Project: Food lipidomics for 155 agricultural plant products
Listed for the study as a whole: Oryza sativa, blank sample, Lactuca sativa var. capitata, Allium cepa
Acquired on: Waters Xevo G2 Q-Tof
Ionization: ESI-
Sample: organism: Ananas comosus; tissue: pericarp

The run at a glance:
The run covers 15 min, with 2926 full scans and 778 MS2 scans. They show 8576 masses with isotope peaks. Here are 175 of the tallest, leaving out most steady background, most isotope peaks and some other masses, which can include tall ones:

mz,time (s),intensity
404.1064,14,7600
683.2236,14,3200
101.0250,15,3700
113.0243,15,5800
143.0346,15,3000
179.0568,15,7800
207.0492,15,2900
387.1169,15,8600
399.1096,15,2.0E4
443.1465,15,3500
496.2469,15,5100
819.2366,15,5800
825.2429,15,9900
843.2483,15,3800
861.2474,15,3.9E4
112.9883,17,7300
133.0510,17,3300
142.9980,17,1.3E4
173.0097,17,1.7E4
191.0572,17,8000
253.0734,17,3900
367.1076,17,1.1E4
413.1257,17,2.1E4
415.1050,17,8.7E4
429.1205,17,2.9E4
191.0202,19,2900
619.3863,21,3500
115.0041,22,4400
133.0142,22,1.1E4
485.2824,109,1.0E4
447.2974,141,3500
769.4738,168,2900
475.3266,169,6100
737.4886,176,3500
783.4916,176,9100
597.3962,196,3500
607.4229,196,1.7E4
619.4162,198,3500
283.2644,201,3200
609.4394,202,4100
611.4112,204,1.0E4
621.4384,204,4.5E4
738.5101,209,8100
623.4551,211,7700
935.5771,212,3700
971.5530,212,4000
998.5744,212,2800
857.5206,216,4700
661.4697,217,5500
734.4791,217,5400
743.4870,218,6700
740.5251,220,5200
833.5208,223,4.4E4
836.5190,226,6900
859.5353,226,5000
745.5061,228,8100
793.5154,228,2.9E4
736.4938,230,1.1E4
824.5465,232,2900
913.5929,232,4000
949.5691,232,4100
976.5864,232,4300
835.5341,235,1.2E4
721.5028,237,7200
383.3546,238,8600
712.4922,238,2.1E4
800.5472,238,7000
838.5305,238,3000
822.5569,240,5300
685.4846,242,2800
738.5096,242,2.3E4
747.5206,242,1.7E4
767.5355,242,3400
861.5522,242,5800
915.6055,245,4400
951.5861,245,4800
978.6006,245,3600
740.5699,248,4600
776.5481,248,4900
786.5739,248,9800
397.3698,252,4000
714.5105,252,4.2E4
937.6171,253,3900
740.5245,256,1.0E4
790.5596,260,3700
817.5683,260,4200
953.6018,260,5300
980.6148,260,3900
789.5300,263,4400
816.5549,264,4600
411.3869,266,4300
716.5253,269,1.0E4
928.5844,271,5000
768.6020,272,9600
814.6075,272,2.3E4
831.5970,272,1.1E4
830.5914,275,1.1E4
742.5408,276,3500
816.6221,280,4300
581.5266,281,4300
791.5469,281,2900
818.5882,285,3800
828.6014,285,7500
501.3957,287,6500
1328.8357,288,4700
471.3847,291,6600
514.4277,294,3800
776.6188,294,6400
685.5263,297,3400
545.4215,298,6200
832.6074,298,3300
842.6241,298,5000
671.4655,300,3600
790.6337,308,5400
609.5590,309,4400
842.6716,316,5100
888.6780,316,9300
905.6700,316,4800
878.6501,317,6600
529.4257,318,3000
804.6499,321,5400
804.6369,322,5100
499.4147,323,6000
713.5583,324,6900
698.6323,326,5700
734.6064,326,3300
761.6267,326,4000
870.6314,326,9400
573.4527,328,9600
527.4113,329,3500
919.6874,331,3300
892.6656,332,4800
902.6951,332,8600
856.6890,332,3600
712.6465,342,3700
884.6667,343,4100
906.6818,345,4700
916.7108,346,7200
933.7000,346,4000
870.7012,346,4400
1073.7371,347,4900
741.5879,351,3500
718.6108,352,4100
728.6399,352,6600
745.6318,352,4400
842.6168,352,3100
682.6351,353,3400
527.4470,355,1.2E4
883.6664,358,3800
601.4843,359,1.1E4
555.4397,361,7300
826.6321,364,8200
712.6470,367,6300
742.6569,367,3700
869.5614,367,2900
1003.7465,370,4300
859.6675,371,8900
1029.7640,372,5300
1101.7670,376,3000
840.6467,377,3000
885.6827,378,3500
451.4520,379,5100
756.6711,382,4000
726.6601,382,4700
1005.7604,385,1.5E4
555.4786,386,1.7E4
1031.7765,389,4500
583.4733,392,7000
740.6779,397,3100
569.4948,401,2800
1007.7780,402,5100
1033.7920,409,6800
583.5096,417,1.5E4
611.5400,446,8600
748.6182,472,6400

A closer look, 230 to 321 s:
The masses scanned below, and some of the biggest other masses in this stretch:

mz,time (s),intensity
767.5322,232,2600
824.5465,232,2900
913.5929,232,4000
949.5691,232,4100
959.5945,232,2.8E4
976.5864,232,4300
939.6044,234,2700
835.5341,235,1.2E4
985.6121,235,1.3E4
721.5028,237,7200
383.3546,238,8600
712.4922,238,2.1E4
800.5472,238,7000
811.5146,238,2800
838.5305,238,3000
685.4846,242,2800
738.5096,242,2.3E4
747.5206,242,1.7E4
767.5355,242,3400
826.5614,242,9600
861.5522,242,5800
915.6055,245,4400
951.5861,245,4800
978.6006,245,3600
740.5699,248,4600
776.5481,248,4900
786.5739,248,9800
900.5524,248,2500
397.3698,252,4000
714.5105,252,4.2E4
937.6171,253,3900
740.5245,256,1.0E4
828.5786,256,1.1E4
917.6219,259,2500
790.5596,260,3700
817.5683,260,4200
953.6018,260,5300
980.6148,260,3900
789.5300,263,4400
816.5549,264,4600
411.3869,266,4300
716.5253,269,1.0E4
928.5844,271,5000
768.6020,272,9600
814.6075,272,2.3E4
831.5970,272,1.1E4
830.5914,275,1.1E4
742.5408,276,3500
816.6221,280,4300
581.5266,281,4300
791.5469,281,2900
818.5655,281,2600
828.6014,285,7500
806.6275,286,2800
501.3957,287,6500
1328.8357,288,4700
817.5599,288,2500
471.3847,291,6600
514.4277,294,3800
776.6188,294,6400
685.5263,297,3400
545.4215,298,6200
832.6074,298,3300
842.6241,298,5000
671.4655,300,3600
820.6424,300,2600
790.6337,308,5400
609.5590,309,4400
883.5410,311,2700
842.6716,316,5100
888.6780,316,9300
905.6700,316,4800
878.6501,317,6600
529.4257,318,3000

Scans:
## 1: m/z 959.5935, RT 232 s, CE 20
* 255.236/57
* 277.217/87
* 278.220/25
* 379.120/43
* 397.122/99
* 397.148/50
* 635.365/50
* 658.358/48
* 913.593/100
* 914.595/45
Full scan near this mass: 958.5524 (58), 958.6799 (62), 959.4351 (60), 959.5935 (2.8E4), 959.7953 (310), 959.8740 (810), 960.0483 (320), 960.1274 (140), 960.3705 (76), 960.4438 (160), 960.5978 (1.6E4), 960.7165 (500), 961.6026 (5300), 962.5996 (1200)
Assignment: Tentative composition C50H88O15P-. (p = 0.61).
Peak assignments:
277.217 C18H29O2-
255.236 C16H31O2-

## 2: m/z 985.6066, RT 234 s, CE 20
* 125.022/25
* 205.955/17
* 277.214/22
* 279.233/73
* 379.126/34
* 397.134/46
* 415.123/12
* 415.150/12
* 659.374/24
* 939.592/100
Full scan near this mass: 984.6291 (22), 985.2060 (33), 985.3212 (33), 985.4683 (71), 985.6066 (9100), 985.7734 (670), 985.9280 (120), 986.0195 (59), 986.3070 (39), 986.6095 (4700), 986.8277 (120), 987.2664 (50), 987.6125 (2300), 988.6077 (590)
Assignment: Tentative composition C52H90O15P-. (p = 0.75).
Peak assignments:
939.592 C51H88O13P-
279.233 C18H31O2-

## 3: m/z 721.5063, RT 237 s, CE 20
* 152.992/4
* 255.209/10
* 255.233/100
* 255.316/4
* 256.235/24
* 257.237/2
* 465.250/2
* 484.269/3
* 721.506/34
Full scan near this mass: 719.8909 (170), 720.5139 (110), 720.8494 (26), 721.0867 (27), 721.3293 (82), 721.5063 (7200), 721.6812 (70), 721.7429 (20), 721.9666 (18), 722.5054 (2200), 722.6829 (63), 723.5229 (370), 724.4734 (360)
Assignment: Lipid PG 16:0_16:0 (C38H75O10P, [M-H]-), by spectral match. Compound class: phosphatidylglycerol (or its isomer BMP).
Peak assignments:
721.506 C38H74O10P- precursor
255.233 C16H31O2-

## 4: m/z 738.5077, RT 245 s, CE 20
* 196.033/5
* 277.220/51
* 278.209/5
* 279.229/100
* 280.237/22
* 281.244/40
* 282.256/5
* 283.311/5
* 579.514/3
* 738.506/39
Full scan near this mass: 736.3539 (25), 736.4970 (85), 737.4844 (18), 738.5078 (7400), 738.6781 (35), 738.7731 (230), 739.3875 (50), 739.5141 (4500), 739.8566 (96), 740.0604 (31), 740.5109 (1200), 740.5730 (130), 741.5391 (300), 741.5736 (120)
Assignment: Composition C41H73NO8P-; not identified further.

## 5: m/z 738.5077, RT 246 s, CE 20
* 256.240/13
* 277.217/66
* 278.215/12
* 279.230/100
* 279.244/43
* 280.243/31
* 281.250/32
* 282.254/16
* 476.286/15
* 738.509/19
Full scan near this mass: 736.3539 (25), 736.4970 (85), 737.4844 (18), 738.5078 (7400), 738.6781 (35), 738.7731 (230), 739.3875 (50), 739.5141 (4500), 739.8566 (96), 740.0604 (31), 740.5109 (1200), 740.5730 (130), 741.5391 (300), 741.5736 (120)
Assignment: Composition C41H73NO8P-; not identified further. (p = 1.00). Class: Glycerophospholipids.
Peak assignments:
738.509 C41H73NO8P- precursor
281.250 C18H33O2-
278.215 C17H28NO2-
277.217 C18H29O2-

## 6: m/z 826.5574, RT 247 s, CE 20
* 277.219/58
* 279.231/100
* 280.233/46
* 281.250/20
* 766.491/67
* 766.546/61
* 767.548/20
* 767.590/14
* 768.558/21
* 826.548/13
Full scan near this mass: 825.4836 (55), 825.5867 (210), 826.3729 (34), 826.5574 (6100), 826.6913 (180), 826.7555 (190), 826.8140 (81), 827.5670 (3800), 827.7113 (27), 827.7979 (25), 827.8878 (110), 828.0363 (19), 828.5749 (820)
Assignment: Probably PC 36:4, C44H80NO8P, as [M+HCOO]-. (p = 0.80).
Peak assignments:
281.250 C18H33O2-
279.231 C18H31O2-
277.219 C18H29O2-

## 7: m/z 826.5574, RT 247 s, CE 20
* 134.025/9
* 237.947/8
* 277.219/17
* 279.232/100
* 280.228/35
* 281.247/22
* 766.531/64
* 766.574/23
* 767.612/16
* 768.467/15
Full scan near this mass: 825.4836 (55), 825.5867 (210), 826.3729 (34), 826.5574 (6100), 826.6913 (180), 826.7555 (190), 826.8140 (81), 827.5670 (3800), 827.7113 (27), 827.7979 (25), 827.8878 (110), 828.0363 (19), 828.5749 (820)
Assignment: Probably PC 36:4, C44H80NO8P, as [M+HCOO]-. (p = 0.76).
Peak assignments:
281.247 C18H33O2-
280.228 C17H30NO2-
279.232 C18H31O2-
277.219 C18H29O2-
134.025 C7H4NO2-

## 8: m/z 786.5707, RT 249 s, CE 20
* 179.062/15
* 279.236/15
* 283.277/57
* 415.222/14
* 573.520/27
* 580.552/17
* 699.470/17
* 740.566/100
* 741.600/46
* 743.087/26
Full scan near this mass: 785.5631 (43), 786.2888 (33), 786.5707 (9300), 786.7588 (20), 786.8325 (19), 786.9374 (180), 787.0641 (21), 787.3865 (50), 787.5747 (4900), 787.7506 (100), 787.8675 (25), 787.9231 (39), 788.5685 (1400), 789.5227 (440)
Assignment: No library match. No formula scored well. Losses from the precursor: CH2O2 to 740.566.

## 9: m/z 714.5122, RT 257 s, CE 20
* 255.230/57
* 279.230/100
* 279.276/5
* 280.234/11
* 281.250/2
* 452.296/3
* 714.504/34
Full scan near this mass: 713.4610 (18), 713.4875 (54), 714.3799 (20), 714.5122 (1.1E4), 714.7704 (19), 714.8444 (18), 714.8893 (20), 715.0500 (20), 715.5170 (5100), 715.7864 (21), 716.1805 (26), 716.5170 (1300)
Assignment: Composition C39H73NO8P-; not identified further. A better scan would help confirm this. Some main peaks are unassigned, so the spectrum may be mixed.

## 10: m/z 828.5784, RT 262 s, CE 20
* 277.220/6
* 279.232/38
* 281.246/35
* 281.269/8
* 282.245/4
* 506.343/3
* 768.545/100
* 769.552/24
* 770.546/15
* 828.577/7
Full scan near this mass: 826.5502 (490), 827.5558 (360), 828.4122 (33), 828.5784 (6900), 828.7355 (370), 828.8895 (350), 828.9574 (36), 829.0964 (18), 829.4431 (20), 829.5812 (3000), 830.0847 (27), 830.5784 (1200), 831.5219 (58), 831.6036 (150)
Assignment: Composition C45H83NO10P-; not identified further. Some main peaks are unassigned, so the spectrum may be mixed.

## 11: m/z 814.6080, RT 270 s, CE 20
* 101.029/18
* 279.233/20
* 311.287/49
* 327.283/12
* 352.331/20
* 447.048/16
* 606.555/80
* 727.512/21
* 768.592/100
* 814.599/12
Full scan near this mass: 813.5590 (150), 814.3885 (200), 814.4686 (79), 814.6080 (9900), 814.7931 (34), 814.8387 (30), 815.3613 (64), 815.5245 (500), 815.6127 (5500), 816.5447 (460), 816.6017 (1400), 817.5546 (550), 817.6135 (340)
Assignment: Tentative composition C45H84NO11-. (p = 0.76).
Peak assignments:
814.599 C45H84NO11- precursor
606.555 C38H72NO4-
279.233 C18H31O2-

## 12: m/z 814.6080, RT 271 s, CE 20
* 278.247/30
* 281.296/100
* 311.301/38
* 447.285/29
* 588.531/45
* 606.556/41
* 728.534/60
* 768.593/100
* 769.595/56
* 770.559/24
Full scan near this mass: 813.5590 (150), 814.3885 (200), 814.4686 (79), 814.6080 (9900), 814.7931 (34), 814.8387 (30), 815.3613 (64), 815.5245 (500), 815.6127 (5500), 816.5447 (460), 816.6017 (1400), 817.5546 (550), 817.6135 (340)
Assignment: Composition C45H84NO11-; not identified further. (p = 0.93). Class: Sphingolipids.
Peak assignments:
728.534 C40H74NO10-
278.247 C18H32NO-

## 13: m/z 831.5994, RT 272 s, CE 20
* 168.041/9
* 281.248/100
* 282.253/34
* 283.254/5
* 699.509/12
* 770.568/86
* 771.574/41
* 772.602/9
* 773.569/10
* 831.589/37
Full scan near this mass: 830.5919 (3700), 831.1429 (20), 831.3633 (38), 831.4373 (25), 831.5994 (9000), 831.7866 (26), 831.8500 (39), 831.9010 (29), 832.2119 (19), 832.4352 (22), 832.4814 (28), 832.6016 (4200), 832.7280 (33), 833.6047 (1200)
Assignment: Appears at about the same time as scan 11, and the two masses fit one molecule, C44H83NO9, as [M+HCOO]- there and [M+NO3]- here. Without that clue: Probably PC 36:2, C44H84NO8P, as [M+HCOO]-. The selected precursor is its M+1 isotope peak. (p = 0.80)

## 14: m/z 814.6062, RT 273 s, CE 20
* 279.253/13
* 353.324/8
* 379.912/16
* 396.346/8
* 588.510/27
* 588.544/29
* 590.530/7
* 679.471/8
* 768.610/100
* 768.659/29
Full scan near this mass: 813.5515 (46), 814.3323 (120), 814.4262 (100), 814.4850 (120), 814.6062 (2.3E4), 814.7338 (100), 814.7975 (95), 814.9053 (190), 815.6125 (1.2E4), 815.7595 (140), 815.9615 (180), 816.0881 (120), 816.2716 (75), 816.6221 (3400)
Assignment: Composition C45H84NO11-; not identified further. A better scan would help confirm this.

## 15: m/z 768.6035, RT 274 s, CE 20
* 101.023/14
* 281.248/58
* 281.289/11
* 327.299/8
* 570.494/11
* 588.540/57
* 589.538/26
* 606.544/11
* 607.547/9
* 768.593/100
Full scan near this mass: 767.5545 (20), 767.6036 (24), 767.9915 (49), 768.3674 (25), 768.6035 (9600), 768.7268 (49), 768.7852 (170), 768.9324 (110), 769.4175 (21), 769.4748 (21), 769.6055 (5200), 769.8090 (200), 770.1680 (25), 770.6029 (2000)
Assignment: Appears at about the same time as scan 11, and together they fit one molecule, C44H83NO9, as [M+HCOO]- there and [M-H]- here. Going by this scan only: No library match. No formula scored well. Losses from the precursor: C6H10O5 to 606.544, C6H12O6 to 588.540.

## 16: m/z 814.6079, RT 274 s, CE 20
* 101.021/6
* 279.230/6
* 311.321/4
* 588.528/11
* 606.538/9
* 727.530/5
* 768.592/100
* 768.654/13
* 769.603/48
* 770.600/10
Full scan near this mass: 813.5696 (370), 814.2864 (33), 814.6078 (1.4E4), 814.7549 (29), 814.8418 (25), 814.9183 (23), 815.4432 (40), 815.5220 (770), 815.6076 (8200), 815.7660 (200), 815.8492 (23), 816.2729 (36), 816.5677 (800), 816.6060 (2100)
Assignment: Composition C45H84NO11-; not identified further.

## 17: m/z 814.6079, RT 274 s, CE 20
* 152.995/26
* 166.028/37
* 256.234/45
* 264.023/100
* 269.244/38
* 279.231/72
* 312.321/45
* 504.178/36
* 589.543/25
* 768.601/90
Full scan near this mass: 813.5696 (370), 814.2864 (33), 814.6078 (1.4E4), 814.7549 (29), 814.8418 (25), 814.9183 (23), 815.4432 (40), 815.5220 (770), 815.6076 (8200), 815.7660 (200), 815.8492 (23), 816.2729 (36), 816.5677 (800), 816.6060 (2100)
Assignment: Composition C45H84NO11-; not identified further. A better scan would help confirm this.

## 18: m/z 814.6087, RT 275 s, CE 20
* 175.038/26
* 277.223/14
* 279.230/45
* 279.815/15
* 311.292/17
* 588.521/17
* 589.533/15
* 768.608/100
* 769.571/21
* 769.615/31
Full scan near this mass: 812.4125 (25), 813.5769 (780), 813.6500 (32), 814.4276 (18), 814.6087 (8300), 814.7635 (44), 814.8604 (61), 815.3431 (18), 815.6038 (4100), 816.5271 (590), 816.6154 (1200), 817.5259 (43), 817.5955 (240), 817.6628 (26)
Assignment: Tentative composition C45H84NO11-. (p = 0.59).
Peak assignments:
768.608 C44H82NO9-
589.533 C42H69O-
588.521 C34H70NO6-

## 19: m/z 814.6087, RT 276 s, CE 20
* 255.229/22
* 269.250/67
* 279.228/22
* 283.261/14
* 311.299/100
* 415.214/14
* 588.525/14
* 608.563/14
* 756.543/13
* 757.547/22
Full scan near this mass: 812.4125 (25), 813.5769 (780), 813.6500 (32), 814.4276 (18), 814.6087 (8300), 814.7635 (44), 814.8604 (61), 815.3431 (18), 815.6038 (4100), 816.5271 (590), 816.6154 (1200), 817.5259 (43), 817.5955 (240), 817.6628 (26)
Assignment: Composition C45H84NO11-; not identified further. (p = 0.96). Class: Sphingolipids. A better scan would help confirm this.
Peak assignments:
757.547 C42H77O11-
608.563 C38H74NO4-
588.525 C34H70NO6-
415.214 C24H31O6-
311.299 C20H39O2-
269.250 C17H33O2-

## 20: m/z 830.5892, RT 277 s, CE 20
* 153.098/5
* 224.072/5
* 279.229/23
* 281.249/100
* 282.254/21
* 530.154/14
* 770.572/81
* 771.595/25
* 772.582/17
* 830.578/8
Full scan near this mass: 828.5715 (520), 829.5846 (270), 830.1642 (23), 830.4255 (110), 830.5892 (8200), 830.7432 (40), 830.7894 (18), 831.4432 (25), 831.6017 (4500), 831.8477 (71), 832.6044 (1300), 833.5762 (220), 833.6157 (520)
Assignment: A weak lead: PC 36:2, C44H84NO8P, [M+HCOO]-. (p = 0.64).
Peak assignments:
772.582 C43H83NO8P-
770.572 C43H81NO8P-
281.249 C18H33O2-

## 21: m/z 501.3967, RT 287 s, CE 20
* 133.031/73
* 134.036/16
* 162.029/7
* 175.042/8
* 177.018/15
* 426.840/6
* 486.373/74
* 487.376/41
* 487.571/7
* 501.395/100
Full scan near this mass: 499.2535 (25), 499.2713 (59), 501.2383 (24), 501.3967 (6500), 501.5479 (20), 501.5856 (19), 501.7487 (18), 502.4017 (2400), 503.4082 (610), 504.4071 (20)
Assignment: Ion C32H53O4-, likely [M-H]- of C32H54O4; structure open. (p = 0.97). Class: Cinnamic acids and derivatives.
Peak assignments:
501.395 C32H53O4- precursor
487.376 C31H51O4-
177.018 C9H5O4-
175.042 C10H7O3-
133.031 C8H5O2-
Structure candidates for C32H54O4 [M-H]-, most likely first:
Docosyl trans-ferulate, CCCCCCCCCCCCCCCCCCCCCCOC(=O)C=Cc1ccc(O)c(OC)c1 44%
not listed 56%

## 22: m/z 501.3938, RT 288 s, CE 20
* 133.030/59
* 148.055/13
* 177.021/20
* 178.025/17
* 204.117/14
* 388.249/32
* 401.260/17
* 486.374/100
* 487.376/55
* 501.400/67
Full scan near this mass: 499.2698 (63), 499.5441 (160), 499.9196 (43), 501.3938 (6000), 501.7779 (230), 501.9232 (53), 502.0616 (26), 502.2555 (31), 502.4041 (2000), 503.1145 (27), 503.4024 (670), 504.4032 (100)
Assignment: Ion C32H53O4-, likely [M-H]- of C32H54O4; structure open. (p = 0.73). Class: Cinnamic acids and derivatives.
Peak assignments:
501.400 C32H53O4- precursor
487.376 C31H51O4-
177.021 C9H5O4-
133.030 C8H5O2-
Structure candidates for C32H54O4 [M-H]-, most likely first:
Docosyl trans-ferulate, CCCCCCCCCCCCCCCCCCCCCCOC(=O)C=Cc1ccc(O)c(OC)c1 48%
not listed 52%

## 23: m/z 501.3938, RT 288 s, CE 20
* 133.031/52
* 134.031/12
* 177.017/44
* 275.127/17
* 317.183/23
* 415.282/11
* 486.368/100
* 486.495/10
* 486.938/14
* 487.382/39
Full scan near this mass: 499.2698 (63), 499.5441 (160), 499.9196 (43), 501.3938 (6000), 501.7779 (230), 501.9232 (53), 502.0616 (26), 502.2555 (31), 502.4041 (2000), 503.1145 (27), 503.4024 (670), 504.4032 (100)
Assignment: Ion C32H53O4-, likely [M-H]- of C32H54O4; structure open. (p = 0.73).
Peak assignments:
487.382 C31H51O4-
415.282 C26H39O4-
275.127 C16H19O4-
133.031 C8H5O2-
Structure candidates for C32H54O4 [M-H]-, most likely first:
Docosyl trans-ferulate, CCCCCCCCCCCCCCCCCCCCCCOC(=O)C=Cc1ccc(O)c(OC)c1 39%
not listed 61%

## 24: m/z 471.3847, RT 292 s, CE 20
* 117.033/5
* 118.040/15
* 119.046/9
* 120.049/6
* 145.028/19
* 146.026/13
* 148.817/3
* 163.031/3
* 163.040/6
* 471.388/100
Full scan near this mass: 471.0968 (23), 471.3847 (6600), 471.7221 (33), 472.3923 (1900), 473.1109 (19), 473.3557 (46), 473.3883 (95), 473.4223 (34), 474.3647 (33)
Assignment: Composition C31H51O3-; not identified further. A better scan would help confirm this.

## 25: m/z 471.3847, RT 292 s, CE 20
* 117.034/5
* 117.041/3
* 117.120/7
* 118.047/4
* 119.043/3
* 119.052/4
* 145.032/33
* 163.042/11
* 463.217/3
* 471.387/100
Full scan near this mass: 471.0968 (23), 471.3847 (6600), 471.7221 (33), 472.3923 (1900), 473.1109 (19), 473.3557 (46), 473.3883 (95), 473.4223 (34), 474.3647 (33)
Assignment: Tentatively docosyl 3-(4-hydroxyphenyl)prop-2-enoate, CCCCCCCCCCCCCCCCCCCCCCOC(=O)C=Cc1ccc(O)cc1 or a related isomer (C31H52O3, [M-H]-). (p = 0.68). Class: Cinnamic acids and derivatives.
Peak assignments:
471.387 C31H51O3- precursor
163.042 C9H7O3-
145.032 C9H5O2-
119.052 C8H7O-
117.034 C8H5O-

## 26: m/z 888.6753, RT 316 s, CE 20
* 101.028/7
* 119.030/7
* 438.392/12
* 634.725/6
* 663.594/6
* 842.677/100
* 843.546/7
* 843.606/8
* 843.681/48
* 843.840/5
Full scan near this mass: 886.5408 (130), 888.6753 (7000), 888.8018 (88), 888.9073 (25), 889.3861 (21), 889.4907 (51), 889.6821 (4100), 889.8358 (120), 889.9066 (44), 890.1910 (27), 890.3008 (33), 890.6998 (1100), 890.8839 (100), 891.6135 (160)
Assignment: Composition C49H94NO12-; not identified further. (p = 1.00). Class: Sphingolipids.
Peak assignments:
842.677 C48H92NO10-
663.594 C42H79O5-
438.392 C27H52NO3-

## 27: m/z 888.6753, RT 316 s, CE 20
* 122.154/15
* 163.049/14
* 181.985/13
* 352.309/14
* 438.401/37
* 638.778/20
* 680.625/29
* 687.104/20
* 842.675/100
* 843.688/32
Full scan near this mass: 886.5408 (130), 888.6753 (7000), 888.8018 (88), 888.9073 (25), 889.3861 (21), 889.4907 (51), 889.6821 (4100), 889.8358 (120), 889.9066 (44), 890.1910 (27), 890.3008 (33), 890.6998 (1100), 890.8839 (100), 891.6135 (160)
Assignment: Composition C49H94NO12-; not identified further. (p = 0.98). Class: Sphingolipids. A better scan would help confirm this.
Peak assignments:
842.675 C48H92NO10-
680.625 C42H82NO5-
438.401 C27H52NO3-

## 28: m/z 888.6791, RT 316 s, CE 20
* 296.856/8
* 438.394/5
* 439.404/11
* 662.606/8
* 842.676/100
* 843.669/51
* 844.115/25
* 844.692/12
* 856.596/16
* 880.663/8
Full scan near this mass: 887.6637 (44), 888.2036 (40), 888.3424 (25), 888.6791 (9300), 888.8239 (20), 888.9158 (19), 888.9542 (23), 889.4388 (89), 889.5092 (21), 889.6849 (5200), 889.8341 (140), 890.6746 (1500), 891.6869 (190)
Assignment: Tentative composition C49H94NO12-. (p = 0.70).
Peak assignments:
844.692 C48H94NO10-
842.676 C48H92NO10-
662.606 C42H80NO4-
438.394 C27H52NO3-

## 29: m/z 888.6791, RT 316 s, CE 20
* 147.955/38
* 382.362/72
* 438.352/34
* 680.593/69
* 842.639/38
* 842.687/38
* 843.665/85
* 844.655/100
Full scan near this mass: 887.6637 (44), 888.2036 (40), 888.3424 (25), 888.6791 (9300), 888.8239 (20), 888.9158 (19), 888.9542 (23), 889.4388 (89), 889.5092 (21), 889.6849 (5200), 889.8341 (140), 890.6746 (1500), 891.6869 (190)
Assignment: Tentative composition C49H94NO12-. (p = 0.59).
Peak assignments:
844.655 C47H90NO11-
843.665 C48H91O11-
842.639 C47H88NO11-
680.593 C41H78NO6-

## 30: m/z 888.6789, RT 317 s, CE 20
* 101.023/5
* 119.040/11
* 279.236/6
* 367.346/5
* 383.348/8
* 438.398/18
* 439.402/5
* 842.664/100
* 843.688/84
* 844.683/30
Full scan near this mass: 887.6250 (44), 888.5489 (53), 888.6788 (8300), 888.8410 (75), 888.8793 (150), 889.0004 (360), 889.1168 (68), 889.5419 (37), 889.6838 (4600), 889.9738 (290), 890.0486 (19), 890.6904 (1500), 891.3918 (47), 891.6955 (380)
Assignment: Composition C49H94NO12-; not identified further. (p = 1.00). Class: Sphingolipids.
Peak assignments:
844.683 C48H94NO10-
438.398 C27H52NO3-
279.236 C18H31O2-
101.023 C4H5O3-

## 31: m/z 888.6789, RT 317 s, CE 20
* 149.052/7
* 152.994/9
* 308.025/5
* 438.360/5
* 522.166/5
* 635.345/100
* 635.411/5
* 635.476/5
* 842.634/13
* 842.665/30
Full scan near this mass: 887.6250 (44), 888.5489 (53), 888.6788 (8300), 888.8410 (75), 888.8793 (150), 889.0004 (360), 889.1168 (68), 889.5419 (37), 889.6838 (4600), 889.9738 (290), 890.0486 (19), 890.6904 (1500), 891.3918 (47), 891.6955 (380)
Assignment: Composition C49H94NO12-; not identified further. A better scan would help confirm this. Some main peaks are unassigned, so the spectrum may be mixed.

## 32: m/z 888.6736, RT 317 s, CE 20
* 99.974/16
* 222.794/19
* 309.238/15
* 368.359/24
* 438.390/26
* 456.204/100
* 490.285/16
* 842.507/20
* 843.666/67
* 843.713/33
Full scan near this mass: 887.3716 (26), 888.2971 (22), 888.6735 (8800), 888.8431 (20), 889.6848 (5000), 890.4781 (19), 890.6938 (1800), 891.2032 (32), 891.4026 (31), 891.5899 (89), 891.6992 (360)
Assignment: Composition C49H94NO12-; not identified further. A better scan would help confirm this.

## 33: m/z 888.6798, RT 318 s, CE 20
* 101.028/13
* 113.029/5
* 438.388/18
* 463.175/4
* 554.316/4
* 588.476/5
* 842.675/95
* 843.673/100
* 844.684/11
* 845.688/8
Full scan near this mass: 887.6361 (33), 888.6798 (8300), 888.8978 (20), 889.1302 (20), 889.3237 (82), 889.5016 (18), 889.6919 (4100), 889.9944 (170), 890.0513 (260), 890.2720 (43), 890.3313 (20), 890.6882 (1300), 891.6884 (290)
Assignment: Composition C49H94NO12-; not identified further. (p = 1.00). Class: Sphingolipids.
Peak assignments:
844.684 C48H94NO10-
842.675 C48H92NO10-
554.316 C25H48NO12-

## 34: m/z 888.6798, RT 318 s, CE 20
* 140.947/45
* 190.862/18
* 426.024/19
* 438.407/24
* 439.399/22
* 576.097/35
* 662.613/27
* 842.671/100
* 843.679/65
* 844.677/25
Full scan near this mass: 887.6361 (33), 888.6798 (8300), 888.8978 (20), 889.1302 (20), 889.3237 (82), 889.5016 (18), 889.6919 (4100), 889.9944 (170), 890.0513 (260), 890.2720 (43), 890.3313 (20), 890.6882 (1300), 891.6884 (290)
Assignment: Tentative composition C49H94NO12-. (p = 0.79).
Peak assignments:
842.671 C48H92NO10-
662.613 C42H80NO4-
439.399 C31H51O-

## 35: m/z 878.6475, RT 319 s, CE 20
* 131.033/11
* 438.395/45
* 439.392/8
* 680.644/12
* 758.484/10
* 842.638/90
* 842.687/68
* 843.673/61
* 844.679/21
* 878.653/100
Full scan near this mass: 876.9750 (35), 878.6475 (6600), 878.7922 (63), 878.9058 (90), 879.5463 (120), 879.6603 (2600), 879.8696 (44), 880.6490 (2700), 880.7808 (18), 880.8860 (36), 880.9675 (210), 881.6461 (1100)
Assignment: Comes out with scan 26, and the two masses fit one molecule, C48H93NO10, as [M+HCOO]- there and [M+Cl]- here. Probably HexCer 42:1;O4, C48H93NO10, as [M+Cl]-. This ion alone may not settle the call. (p = 0.83).
Peak assignments:
878.653 C48H93ClNO10- precursor
842.638 C48H89ClNO8-
439.392 C31H51O-
438.395 C27H52NO3-

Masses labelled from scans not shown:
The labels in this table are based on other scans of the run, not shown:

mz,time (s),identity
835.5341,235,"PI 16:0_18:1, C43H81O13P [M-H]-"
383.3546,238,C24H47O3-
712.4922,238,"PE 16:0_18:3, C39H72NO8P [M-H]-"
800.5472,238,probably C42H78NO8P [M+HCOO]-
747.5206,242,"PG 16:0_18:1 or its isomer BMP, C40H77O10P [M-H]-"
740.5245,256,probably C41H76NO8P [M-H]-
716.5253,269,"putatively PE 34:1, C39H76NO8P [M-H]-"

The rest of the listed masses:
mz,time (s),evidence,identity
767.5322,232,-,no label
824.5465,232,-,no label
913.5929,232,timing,probably [M-H]- of the molecule that gives 959.5945 (tentatively C49H87O13P)
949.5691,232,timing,probably [M+Cl]- of the molecule that gives 959.5945 (tentatively C49H87O13P)
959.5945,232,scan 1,"tentatively C50H88O15P-, which with 913.5929, 949.5691 and 976.5864 fits [M+HCOO]- of C49H87O13P"
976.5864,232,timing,probably [M+NO3]- of the molecule that gives 959.5945 (tentatively C49H87O13P)
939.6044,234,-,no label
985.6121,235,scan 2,tentatively C52H90O15P-
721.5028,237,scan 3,"putatively PG 16:0_16:0 or its isomer BMP, C38H75O10P [M-H]-"
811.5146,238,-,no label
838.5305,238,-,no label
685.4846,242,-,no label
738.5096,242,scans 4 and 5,probably C41H73NO8P-
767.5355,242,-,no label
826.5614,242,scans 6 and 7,"likely PC 36:4, C44H80NO8P [M+HCOO]-"
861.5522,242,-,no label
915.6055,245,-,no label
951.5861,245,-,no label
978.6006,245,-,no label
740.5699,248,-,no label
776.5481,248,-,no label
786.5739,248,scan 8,no label
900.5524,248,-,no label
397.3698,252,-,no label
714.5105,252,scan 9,probably C39H73NO8P- (the spectrum may be mixed)
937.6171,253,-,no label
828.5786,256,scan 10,probably C45H83NO10P- (the spectrum may be mixed)
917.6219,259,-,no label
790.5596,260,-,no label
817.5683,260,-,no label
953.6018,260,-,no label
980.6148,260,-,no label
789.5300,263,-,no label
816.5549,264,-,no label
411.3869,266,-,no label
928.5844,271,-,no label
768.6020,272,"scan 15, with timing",probably [M-H]- of the molecule that gives 814.6075 (tentatively C44H83NO9)
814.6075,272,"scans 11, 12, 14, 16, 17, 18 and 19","tentatively C45H84NO11-, which with 768.6020 and 831.5970 fits [M+HCOO]- of C44H83NO9"
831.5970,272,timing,probably [M+NO3]- of the molecule that gives 814.6075 (tentatively C44H83NO9)
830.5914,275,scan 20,"tentatively PC 36:2, C44H84NO8P [M+HCOO]-"
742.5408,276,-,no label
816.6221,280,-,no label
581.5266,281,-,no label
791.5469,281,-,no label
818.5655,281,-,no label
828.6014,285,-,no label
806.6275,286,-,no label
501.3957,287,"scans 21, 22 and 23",probably C32H54O4 [M-H]-
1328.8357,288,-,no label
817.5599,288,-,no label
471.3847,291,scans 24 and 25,"tentatively docosyl 3-(4-hydroxyphenyl)prop-2-enoate or an isomer, C31H52O3 [M-H]-"
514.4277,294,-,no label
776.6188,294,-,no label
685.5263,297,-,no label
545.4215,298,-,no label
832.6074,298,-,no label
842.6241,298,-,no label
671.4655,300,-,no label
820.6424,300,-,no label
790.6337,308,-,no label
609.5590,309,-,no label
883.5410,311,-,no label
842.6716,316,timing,probably [M-H]- of the molecule that gives 878.6501 (likely HexCer 42:1;O4)
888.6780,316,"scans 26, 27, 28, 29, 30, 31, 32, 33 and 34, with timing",probably [M+HCOO]- of the molecule that gives 878.6501 (likely HexCer 42:1;O4)
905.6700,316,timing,probably [M+NO3]- of the molecule that gives 878.6501 (likely HexCer 42:1;O4)
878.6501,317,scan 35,"likely HexCer 42:1;O4, C48H93NO10 [M+Cl]-"
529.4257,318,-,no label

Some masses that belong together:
- At 232 s, 4 masses probably come from one molecule, C49H87O13P: 959.5945 [M+HCOO]-, 913.5929 [M-H]-, 949.5691 [M+Cl]- and 976.5864 [M+NO3]-.
- At 272 s, 3 masses probably come from one molecule, C44H83NO9: 814.6075 [M+HCOO]-, 768.6020 [M-H]- and 831.5970 [M+NO3]-.
- At 317 s, 4 masses probably come from one molecule, likely HexCer 42:1;O4 (C48H93NO10): 878.6501 [M+Cl]-, 842.6716 [M-H]-, 888.6780 [M+HCOO]- and 905.6700 [M+NO3]-.